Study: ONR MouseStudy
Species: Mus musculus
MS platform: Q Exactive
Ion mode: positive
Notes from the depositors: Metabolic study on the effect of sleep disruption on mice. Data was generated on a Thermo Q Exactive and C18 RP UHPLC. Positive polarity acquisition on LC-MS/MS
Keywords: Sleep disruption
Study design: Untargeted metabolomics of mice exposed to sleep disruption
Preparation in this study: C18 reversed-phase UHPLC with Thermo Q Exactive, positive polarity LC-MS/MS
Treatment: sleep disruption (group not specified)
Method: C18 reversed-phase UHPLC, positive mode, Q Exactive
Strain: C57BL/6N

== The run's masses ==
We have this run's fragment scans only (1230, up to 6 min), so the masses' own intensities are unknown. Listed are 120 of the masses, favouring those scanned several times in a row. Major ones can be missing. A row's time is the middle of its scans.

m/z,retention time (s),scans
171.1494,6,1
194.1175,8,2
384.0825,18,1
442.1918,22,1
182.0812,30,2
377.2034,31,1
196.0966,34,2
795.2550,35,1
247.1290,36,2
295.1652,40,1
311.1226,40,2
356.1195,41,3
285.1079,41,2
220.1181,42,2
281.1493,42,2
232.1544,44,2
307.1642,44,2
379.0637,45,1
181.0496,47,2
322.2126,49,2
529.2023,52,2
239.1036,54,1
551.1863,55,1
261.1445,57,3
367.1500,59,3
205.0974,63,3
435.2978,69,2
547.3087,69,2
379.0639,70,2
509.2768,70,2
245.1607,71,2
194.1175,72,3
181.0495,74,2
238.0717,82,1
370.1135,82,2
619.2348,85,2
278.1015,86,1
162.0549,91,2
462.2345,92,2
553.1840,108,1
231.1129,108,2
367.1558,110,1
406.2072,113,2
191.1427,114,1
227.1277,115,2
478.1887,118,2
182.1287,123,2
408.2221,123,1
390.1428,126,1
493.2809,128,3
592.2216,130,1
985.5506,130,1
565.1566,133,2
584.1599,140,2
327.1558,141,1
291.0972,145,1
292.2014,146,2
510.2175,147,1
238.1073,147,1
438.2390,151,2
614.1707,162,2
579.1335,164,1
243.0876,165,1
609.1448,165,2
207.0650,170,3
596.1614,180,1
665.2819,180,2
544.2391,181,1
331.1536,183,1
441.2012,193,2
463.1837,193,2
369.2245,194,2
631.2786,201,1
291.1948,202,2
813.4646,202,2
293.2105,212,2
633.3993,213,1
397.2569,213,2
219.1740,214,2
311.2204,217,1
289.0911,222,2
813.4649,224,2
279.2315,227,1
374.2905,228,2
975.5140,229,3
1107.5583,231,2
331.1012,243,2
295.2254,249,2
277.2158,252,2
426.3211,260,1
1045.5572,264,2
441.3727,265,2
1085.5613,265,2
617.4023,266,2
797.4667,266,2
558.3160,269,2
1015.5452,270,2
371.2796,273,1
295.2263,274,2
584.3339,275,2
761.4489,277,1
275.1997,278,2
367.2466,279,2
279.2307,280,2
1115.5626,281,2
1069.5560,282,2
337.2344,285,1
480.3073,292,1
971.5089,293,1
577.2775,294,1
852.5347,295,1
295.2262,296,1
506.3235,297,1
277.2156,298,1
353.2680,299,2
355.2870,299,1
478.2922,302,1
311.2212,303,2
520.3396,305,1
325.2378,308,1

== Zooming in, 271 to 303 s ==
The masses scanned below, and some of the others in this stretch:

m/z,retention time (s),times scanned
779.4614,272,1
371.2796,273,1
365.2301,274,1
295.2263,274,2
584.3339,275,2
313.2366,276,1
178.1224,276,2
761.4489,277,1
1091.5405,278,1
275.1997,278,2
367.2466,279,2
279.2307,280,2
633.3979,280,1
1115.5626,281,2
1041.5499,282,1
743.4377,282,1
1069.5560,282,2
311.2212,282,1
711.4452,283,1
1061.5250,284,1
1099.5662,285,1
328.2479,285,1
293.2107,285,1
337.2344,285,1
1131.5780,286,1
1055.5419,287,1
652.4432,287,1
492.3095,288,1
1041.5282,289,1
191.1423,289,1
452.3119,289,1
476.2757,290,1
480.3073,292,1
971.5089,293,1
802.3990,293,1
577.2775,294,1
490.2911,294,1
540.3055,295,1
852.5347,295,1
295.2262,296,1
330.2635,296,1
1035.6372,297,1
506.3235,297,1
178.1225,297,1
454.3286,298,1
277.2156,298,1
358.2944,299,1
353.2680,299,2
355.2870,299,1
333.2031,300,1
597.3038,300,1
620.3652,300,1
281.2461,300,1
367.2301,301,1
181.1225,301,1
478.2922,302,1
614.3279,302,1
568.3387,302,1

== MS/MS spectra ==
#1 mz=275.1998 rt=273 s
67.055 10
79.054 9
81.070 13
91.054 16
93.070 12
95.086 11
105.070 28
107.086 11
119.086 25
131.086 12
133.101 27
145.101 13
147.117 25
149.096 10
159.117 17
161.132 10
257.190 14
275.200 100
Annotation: Composition C18H27O2+; not identified further. Estimated probability 1.00.
Assigned peaks: 67.055 C5H7+; 79.054 C6H7+; 81.070 C6H9+; 91.054 C7H7+; 93.070 C7H9+; 95.086 C7H11+; 105.070 C8H9+; 107.086 C8H11+; 119.086 C9H11+; 131.086 C10H11+; 133.101 C10H13+; 145.101 C11H13+; 147.117 C11H15+; 149.096 C10H13O+; 159.117 C12H15+; 161.132 C12H17+; 257.190 C18H25O+; 275.200 C18H27O2+ precursor

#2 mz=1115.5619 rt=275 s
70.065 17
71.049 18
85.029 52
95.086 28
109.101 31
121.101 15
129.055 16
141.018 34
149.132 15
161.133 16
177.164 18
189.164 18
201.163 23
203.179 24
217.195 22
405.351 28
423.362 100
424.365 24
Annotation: Small ions: 161.133 C12H17+, 149.132 C11H17+, 121.101 C9H13+, 109.101 C8H13+, 95.086 C7H11+, 85.029 C4H5O2+, 71.049 C4H7O+, 70.065 C4H8N+. Commonly read as 70.065 (proline immonium), though other structures fit.

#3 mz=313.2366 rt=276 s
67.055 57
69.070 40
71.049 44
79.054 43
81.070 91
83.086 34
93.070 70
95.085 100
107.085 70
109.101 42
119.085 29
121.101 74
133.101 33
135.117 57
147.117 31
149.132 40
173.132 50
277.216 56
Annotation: Composition C18H33O4+; not identified further. Estimated probability 1.00.
Assigned peaks: 67.055 C5H7+; 69.070 C5H9+; 71.049 C4H7O+; 79.054 C6H7+; 81.070 C6H9+; 83.086 C6H11+; 93.070 C7H9+; 95.085 C7H11+; 107.085 C8H11+; 109.101 C8H13+; 119.085 C9H11+; 121.101 C9H13+; 133.101 C10H13+; 135.117 C10H15+; 147.117 C11H15+; 149.132 C11H17+; 277.216 C18H29O2+

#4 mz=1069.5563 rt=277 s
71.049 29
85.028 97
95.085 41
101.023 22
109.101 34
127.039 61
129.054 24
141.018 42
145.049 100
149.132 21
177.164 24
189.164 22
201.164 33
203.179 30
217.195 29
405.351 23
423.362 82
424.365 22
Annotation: [M+H]+ of C54H84O21: Soyasaponin bg, CC1=C(O)C(=O)CC(OC2CC(C)(C)CC3C4=CCC5C6(C)CCC(OC7OC(C(=O)O)C(O)C(O)C7OC7OC(CO)C(O)C(O)C7OC7OC(C)C(O)C(O)C7O)C(C)(CO)C6CCC5(C)C4(C)CCC23C)O1, or an isomer much like it. Estimated probability 0.90.
Assigned peaks: 71.049 C4H7O+; 85.028 C4H5O2+; 95.085 C7H11+; 101.023 C4H5O3+; 109.101 C8H13+; 127.039 C6H7O3+; 129.054 C6H9O3+; 141.018 C6H5O4+; 145.049 C6H9O4+; 149.132 C11H17+; 177.164 C13H21+; 189.164 C14H21+; 201.164 C15H21+; 203.179 C15H23+; 217.195 C16H25+; 405.351 C30H45+; 423.362 C30H47O+
Structure candidates, most likely first: Soyasaponin bg, CC1=C(O)C(=O)CC(OC2CC(C)(C)CC3C4=CCC5C6(C)CCC(OC7OC(C(=O)O)C(O)C(O)C7OC7OC(CO)C(O)C(O)C7OC7OC(C)C(O)C(O)C7O)C(C)(CO)C6CCC5(C)C4(C)CCC23C)O1 as [M+H]+ 22%; Primulic acid, CC1OC(OC2C(OC3CCC4(C)C(CCC5(C)C4CC=C4C6CC(C)(C)CCC6(CO)C(O)CC45C)C3(C)C)OC(C(=O)O)C(OC3OC(COC4OC(CO)C(O)C(O)C4O)C(O)C(O)C3O)C2O)C(O)C(O)C1O as [M+H-2H2O]+ 3%; something else 75%

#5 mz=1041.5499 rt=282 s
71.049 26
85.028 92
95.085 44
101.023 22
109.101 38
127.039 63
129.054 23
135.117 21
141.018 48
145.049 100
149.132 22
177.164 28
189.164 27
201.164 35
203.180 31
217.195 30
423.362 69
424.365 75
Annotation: Small ions: 149.132 C11H17+, 135.117 C10H15+, 109.101 C8H13+, 101.023 C4H5O3+, 95.085 C7H11+, 85.028 C4H5O2+, 71.049 C4H7O+.

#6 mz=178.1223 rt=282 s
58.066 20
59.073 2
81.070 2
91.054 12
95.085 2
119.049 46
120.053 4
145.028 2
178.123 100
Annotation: Composition C11H16NO+; not identified further. Estimated probability 1.00. Class: Benzene and substituted derivatives.
Assigned peaks: 58.066 C3H8N+; 81.070 C6H9+; 91.054 C7H7+; 119.049 C8H7O+; 178.123 C11H16NO+ precursor
Structure candidates for C11H16NO [M]+, most likely first: (3-formylphenyl)methyl-trimethylazanium, C[N+](C)(C)Cc1cccc(C=O)c1 34%; (2-formylphenyl)methyl-trimethylazanium, C[N+](C)(C)Cc1ccccc1C=O 27%; trimethyl(phenacyl)azanium, C[N+](C)(C)CC(=O)c1ccccc1 16%; (4-formylphenyl)methyl-trimethylazanium, C[N+](C)(C)Cc1ccc(C=O)cc1 4%; something else 19%

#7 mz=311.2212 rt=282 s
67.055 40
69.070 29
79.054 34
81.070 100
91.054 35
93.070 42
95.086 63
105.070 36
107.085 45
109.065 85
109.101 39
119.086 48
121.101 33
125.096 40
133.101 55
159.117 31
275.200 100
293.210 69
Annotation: Composition C18H31O4+; not identified further. Estimated probability 1.00.
Assigned peaks: 67.055 C5H7+; 69.070 C5H9+; 79.054 C6H7+; 81.070 C6H9+; 91.054 C7H7+; 93.070 C7H9+; 95.086 C7H11+; 105.070 C8H9+; 107.085 C8H11+; 109.065 C7H9O+; 109.101 C8H13+; 119.086 C9H11+; 121.101 C9H13+; 125.096 C8H13O+; 133.101 C10H13+; 159.117 C12H15+; 275.200 C18H27O2+; 293.210 C18H29O3+

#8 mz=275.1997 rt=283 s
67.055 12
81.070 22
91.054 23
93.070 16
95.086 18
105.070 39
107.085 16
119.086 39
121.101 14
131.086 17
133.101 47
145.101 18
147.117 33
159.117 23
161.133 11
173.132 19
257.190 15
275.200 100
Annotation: Composition C18H27O2+; not identified further. Estimated probability 1.00.
Assigned peaks: 67.055 C5H7+; 81.070 C6H9+; 91.054 C7H7+; 93.070 C7H9+; 95.086 C7H11+; 105.070 C8H9+; 107.085 C8H11+; 119.086 C9H11+; 121.101 C9H13+; 131.086 C10H11+; 133.101 C10H13+; 145.101 C11H13+; 147.117 C11H15+; 159.117 C12H15+; 161.133 C12H17+; 173.132 C13H17+; 257.190 C18H25O+; 275.200 C18H27O2+ precursor

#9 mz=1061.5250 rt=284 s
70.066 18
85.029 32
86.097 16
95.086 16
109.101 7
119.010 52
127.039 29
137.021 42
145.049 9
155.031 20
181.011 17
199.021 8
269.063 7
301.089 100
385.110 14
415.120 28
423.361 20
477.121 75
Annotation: Small ions: 109.101 C8H13+, 95.086 C7H11+, 86.097 C5H12N+, 85.029 C4H5O2+, 70.066 C4H8N+. Commonly read as 86.097 (leucine or isoleucine immonium), 70.066 (proline immonium), though other structures fit.

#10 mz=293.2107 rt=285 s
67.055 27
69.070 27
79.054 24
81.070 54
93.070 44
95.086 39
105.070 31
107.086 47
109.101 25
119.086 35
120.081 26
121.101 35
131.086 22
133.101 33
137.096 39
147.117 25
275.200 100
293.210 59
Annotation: The ion is best explained as C18H29O3+.
Assigned peaks: 67.055 C5H7+; 69.070 C5H9+; 79.054 C6H7+; 81.070 C6H9+; 93.070 C7H9+; 95.086 C7H11+; 105.070 C8H9+; 107.086 C8H11+; 109.101 C8H13+; 119.086 C9H11+; 121.101 C9H13+; 131.086 C10H11+; 133.101 C10H13+; 137.096 C9H13O+; 147.117 C11H15+; 275.200 C18H27O2+; 293.210 C18H29O3+ precursor

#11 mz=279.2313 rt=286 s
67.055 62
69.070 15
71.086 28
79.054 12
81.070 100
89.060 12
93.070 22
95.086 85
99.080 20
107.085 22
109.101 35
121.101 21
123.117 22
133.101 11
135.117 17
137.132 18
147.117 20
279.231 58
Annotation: Composition C18H31O2+; not identified further. Estimated probability 1.00.
Assigned peaks: 67.055 C5H7+; 69.070 C5H9+; 71.086 C5H11+; 79.054 C6H7+; 81.070 C6H9+; 93.070 C7H9+; 95.086 C7H11+; 99.080 C6H11O+; 107.085 C8H11+; 109.101 C8H13+; 121.101 C9H13+; 123.117 C9H15+; 133.101 C10H13+; 135.117 C10H15+; 137.132 C10H17+; 147.117 C11H15+; 279.231 C18H31O2+ precursor

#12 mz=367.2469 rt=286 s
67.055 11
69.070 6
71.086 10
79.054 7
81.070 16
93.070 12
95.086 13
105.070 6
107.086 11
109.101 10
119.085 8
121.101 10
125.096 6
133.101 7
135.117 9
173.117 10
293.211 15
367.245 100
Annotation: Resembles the [M+H]+ spectrum of MG 18:3 (m/z 353.2686); the precursor differs by +O -H2. Likely C21H34O5, observed as [M+H]+. Probably CH2 oxidized to a carbonyl; the site is not known. Treat the relationship as a lead only.
Assigned peaks: 67.055 C5H7+; 69.070 C5H9+; 79.054 C6H7+; 81.070 C6H9+; 93.070 C7H9+; 95.086 C7H11+; 105.070 C8H9+; 107.086 C8H11+; 109.101 C8H13+; 119.085 C9H11+; 121.101 C9H13+; 133.101 C10H13+; 135.117 C10H15+; 367.245 C21H35O5+ precursor

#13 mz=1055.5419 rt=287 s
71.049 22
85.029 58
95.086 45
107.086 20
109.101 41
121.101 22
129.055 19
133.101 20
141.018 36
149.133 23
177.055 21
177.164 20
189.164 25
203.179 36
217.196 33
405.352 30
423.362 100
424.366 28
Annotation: Best ion formula, uncertain: C53H83O21+. Estimated probability 0.70.
Assigned peaks: 71.049 C4H7O+; 85.029 C4H5O2+; 95.086 C7H11+; 107.086 C8H11+; 109.101 C8H13+; 121.101 C9H13+; 129.055 C6H9O3+; 133.101 C10H13+; 141.018 C6H5O4+; 149.133 C11H17+; 177.055 C10H9O3+; 177.164 C13H21+; 189.164 C14H21+; 203.179 C15H23+; 217.196 C16H25+; 405.352 C30H45+; 423.362 C30H47O+

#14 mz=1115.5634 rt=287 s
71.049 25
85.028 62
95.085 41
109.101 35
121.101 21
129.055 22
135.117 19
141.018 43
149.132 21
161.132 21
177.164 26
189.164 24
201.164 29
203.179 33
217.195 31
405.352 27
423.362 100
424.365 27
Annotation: Composition C55H87O23+; not identified further. Estimated probability 0.92.
Assigned peaks: 71.049 C4H7O+; 85.028 C4H5O2+; 95.085 C7H11+; 109.101 C8H13+; 121.101 C9H13+; 129.055 C6H9O3+; 135.117 C10H15+; 141.018 C6H5O4+; 149.132 C11H17+; 161.132 C12H17+; 177.164 C13H21+; 189.164 C14H21+; 201.164 C15H21+; 203.179 C15H23+; 217.195 C16H25+; 405.352 C30H45+; 423.362 C30H47O+

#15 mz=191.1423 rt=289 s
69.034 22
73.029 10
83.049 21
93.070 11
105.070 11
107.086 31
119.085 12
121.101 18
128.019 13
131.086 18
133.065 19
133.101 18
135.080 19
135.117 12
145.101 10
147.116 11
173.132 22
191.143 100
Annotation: Ion C13H19O+, likely [M+H]+ of C13H18O; structure open. Estimated probability 0.71.
Assigned peaks: 69.034 C4H5O+; 83.049 C5H7O+; 93.070 C7H9+; 105.070 C8H9+; 107.086 C8H11+; 119.085 C9H11+; 121.101 C9H13+; 131.086 C10H11+; 133.065 C9H9O+; 133.101 C10H13+; 135.080 C9H11O+; 135.117 C10H15+; 145.101 C11H13+; 147.116 C11H15+; 173.132 C13H17+; 191.143 C13H19O+ precursor
Structure candidates for C13H18O [M+H]+, most likely first: 4-[(E)-but-2-enylidene]-3,5,5-trimethylcyclohex-2-en-1-one, CC=CC=C1C(C)=CC(=O)CC1(C)C 18%; Damascenone, CC=CC(=O)C1=C(C)C=CCC1(C)C 18%; 1,5,9-trimethylbicyclo[4.3.1]deca-4,8-dien-3-one, CC1=CC(=O)CC2(C)CC1CC=C2C 4%; 4,8,8a-trimethyl-1,4a,5,6-tetrahydronaphthalen-2-one, CC1=CC(=O)CC2(C)C(C)=CCCC12 4%; 5,5,7-trimethyl-3,4,4a,6-tetrahydronaphthalen-2-one, CC1=CC2=CC(=O)CCC2C(C)(C)C1 3%; something else 53%

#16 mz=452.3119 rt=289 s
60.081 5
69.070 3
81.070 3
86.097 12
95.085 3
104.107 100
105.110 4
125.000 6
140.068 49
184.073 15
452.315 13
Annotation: A weak lead: LPC O-14:1, C22H46NO6P, [M+H]+. Estimated probability 0.51.
Assigned peaks: 60.081 C3H10N+; 86.097 C5H12N+; 104.107 C5H14NO+; 125.000 C2H6O4P+; 184.073 C5H15NO4P+; 452.315 C22H47NO6P+ precursor

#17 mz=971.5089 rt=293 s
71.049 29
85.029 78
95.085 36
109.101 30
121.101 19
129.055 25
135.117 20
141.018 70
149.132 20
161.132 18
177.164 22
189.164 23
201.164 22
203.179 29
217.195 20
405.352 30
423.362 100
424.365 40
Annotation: Best ion formula, uncertain: C49H77O19+. The selected precursor is its M+2 isotope peak. Estimated probability 0.57.

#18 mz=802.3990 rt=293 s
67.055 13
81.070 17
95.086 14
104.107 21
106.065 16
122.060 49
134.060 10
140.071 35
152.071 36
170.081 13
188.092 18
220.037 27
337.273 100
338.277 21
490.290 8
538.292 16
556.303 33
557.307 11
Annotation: Small ions: 106.065 C7H8N+, 104.107 C5H14NO+, 95.086 C7H11+, 81.070 C6H9+, 67.055 C5H7+. Commonly read as 104.107 (choline), though other structures fit.

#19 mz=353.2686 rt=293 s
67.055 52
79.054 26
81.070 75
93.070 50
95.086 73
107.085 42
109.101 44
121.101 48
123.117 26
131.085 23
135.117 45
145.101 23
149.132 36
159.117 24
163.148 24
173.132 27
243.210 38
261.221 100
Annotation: Composition C21H37O4+; not identified further. Estimated probability 1.00.
Assigned peaks: 67.055 C5H7+; 79.054 C6H7+; 81.070 C6H9+; 93.070 C7H9+; 95.086 C7H11+; 107.085 C8H11+; 109.101 C8H13+; 121.101 C9H13+; 123.117 C9H15+; 131.085 C10H11+; 135.117 C10H15+; 145.101 C11H13+; 149.132 C11H17+; 159.117 C12H15+; 163.148 C12H19+; 173.132 C13H17+; 243.210 C18H27+; 261.221 C18H29O+

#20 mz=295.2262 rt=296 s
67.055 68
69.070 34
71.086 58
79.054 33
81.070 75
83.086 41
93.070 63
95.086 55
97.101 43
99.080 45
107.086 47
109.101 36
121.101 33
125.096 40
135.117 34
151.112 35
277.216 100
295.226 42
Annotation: Composition C18H31O3+; not identified further. Estimated probability 1.00.
Assigned peaks: 67.055 C5H7+; 69.070 C5H9+; 71.086 C5H11+; 79.054 C6H7+; 81.070 C6H9+; 83.086 C6H11+; 93.070 C7H9+; 95.086 C7H11+; 97.101 C7H13+; 99.080 C6H11O+; 107.086 C8H11+; 109.101 C8H13+; 121.101 C9H13+; 125.096 C8H13O+; 135.117 C10H15+; 151.112 C10H15O+; 277.216 C18H29O2+; 295.226 C18H31O3+ precursor

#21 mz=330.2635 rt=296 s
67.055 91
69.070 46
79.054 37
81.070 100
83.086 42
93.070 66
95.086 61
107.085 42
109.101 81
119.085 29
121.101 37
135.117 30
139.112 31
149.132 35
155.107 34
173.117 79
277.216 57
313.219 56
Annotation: Ion C18H36NO4+, likely [M+NH4]+ of C18H32O4; structure open. Estimated probability 0.98.
Assigned peaks: 67.055 C5H7+; 69.070 C5H9+; 79.054 C6H7+; 81.070 C6H9+; 83.086 C6H11+; 93.070 C7H9+; 95.086 C7H11+; 107.085 C8H11+; 109.101 C8H13+; 119.085 C9H11+; 121.101 C9H13+; 135.117 C10H15+; 139.112 C9H15O+; 149.132 C11H17+; 155.107 C9H15O2+; 173.117 C9H17O3+; 277.216 C18H29O2+

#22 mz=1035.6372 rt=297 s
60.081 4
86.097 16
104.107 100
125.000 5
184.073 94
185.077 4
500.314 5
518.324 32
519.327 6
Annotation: Likely the lipid LPC 18:3 (C26H48NO7P, [2M+H]+). This ion alone may not settle the call. Estimated probability 0.70.
Assigned peaks: 86.097 C5H12N+; 104.107 C5H14NO+; 125.000 C2H6O4P+; 184.073 C5H15NO4P+

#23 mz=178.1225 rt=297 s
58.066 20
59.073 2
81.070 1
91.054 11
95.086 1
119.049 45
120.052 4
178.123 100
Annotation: Composition C11H16NO+; not identified further. Estimated probability 1.00. Class: Benzene and substituted derivatives.
Assigned peaks: 58.066 C3H8N+; 91.054 C7H7+; 119.049 C8H7O+; 178.123 C11H16NO+ precursor
Structure candidates for C11H16NO [M]+, most likely first: (3-formylphenyl)methyl-trimethylazanium, C[N+](C)(C)Cc1cccc(C=O)c1 34%; (2-formylphenyl)methyl-trimethylazanium, C[N+](C)(C)Cc1ccccc1C=O 27%; trimethyl(phenacyl)azanium, C[N+](C)(C)CC(=O)c1ccccc1 16%; (4-formylphenyl)methyl-trimethylazanium, C[N+](C)(C)Cc1ccc(C=O)cc1 4%; something else 19%

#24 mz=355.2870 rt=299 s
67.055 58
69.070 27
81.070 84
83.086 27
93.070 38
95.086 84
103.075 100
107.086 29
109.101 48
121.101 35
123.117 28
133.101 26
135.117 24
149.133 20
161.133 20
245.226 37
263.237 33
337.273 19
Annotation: Ion C21H39O4+, likely [M+H]+ of C21H38O4; structure open. Estimated probability 0.94.
Assigned peaks: 67.055 C5H7+; 69.070 C5H9+; 81.070 C6H9+; 83.086 C6H11+; 93.070 C7H9+; 95.086 C7H11+; 103.075 C5H11O2+; 107.086 C8H11+; 109.101 C8H13+; 121.101 C9H13+; 123.117 C9H15+; 133.101 C10H13+; 135.117 C10H15+; 149.133 C11H17+; 161.133 C12H17+; 245.226 C18H29+; 263.237 C18H31O+; 337.273 C21H37O3+

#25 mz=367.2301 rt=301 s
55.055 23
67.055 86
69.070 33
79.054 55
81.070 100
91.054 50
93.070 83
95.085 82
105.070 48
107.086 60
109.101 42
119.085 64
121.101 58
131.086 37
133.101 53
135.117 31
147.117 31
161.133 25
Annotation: Best ion formula, uncertain: C21H35O3S+. Estimated probability 0.64.
Assigned peaks: 55.055 C4H7+; 67.055 C5H7+; 69.070 C5H9+; 79.054 C6H7+; 81.070 C6H9+; 91.054 C7H7+; 93.070 C7H9+; 95.085 C7H11+; 105.070 C8H9+; 107.086 C8H11+; 109.101 C8H13+; 119.085 C9H11+; 121.101 C9H13+; 131.086 C10H11+; 133.101 C10H13+; 135.117 C10H15+; 147.117 C11H15+; 161.133 C12H17+
Structure candidates for C21H34O3S [M+H]+, most likely first: CCCCCC(O)C=CC1CC2CC(S2)C1CC=CCCCC(=O)O 40%; something else 60%

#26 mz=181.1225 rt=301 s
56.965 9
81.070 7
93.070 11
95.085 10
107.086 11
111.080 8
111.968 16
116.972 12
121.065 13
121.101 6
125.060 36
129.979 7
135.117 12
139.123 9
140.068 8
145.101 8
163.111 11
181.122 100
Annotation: Ion C11H17O2+, likely [M+H]+ of C11H16O2; structure open. Estimated probability 0.73.
Assigned peaks: 81.070 C6H9+; 93.070 C7H9+; 95.085 C7H11+; 107.086 C8H11+; 111.080 C7H11O+; 121.065 C8H9O+; 121.101 C9H13+; 125.060 C7H9O2+; 135.117 C10H15+; 145.101 C11H13+; 163.111 C11H15O+; 181.122 C11H17O2+ precursor
Structure candidates for C11H16O2 [M+H]+, most likely first: Dihydroactinidiolide, CC1(C)CCCC2(C)OC(=O)C=C12 22%; something else 78%

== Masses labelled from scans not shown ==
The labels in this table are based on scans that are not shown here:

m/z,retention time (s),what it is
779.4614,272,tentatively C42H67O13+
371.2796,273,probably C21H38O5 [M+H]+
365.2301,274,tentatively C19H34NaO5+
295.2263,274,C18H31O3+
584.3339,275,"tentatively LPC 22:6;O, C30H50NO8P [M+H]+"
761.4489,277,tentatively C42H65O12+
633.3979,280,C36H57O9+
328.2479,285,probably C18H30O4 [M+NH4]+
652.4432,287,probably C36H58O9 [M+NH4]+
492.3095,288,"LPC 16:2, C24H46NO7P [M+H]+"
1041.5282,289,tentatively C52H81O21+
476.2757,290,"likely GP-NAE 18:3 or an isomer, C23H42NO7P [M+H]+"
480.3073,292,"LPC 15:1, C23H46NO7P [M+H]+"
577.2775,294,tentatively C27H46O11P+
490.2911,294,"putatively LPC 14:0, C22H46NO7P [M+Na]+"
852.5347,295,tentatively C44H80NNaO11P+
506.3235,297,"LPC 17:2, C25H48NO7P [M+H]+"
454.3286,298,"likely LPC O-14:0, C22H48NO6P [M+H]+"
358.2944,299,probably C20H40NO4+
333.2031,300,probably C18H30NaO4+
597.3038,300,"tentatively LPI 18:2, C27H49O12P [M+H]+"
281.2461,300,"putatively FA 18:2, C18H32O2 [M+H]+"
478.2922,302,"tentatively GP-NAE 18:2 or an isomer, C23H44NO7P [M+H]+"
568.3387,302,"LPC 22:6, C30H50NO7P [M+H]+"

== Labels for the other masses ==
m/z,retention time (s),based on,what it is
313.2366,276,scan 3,C18H33O4+
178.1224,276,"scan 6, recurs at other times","C11H16NO+ (perhaps background, or a peak's tail)"
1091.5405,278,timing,probably [M+Na]+ of the molecule that gives 1069.5560 (Soyasaponin bg or an isomer)
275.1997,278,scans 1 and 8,C18H27O2+
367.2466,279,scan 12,probably C21H34O5 [M+H]+
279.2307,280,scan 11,C18H31O2+
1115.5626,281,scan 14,C55H87O23+
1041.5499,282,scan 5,no label
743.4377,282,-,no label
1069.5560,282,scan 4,"Soyasaponin bg or an isomer, C54H84O21 [M+H]+"
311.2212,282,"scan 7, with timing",probably [M+H]+ of the molecule that gives 328.2479 (C18H30O4)
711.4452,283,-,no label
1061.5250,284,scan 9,no label
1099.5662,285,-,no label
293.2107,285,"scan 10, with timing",probably [M+H-H2O]+ of the molecule that gives 328.2479 (C18H30O4)
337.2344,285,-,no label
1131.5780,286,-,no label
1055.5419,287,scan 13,tentatively C53H83O21+
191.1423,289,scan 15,probably C13H18O [M+H]+
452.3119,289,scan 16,"tentatively LPC O-14:1, C22H46NO6P [M+H]+"
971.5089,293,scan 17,perhaps an isotope peak of C49H77O19+
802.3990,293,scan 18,no label
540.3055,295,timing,probably [M+Na]+ of the molecule that gives 1035.6372 (likely LPC 18:3)
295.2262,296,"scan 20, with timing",probably [M+H-H2O]+ of the molecule that gives 330.2635 (C18H32O4)
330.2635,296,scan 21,probably C18H32O4 [M+NH4]+
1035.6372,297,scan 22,"likely LPC 18:3, C26H48NO7P [2M+H]+"
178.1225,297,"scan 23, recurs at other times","C11H16NO+ (perhaps background, or a peak's tail)"
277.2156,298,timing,probably [M+H-2H2O]+ of the molecule that gives 330.2635 (C18H32O4)
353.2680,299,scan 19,C21H37O4+
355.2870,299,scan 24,probably C21H38O4 [M+H]+
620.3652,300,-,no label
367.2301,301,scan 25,tentatively C21H35O3S+
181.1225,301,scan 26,probably C11H16O2 [M+H]+
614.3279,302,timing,probably [M+NH4]+ of the molecule that gives 597.3038 (tentatively LPI 18:2)

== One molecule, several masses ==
- At 282 s, 2 masses probably come from one molecule, Soyasaponin bg or an isomer (C54H84O21): 1069.5560 [M+H]+ and 1091.5405 [M+Na]+.
- At 285 s, 3 masses probably come from one molecule, C18H30O4: 328.2479 [M+NH4]+, 311.2212 [M+H]+ and 293.2107 [M+H-H2O]+.
- At 296 s, 3 masses probably come from one molecule, C18H32O4: 330.2635 [M+NH4]+, 295.2262 [M+H-H2O]+ and 277.2156 [M+H-2H2O]+.
- At 297 s, 2 masses probably come from one molecule, likely LPC 18:3 (C26H48NO7P): 1035.6372 [2M+H]+ and 540.3055 [M+Na]+.
- At 300 s, 2 masses probably come from one molecule, tentatively LPI 18:2 (C27H49O12P): 597.3038 [M+H]+ and 614.3279 [M+NH4]+.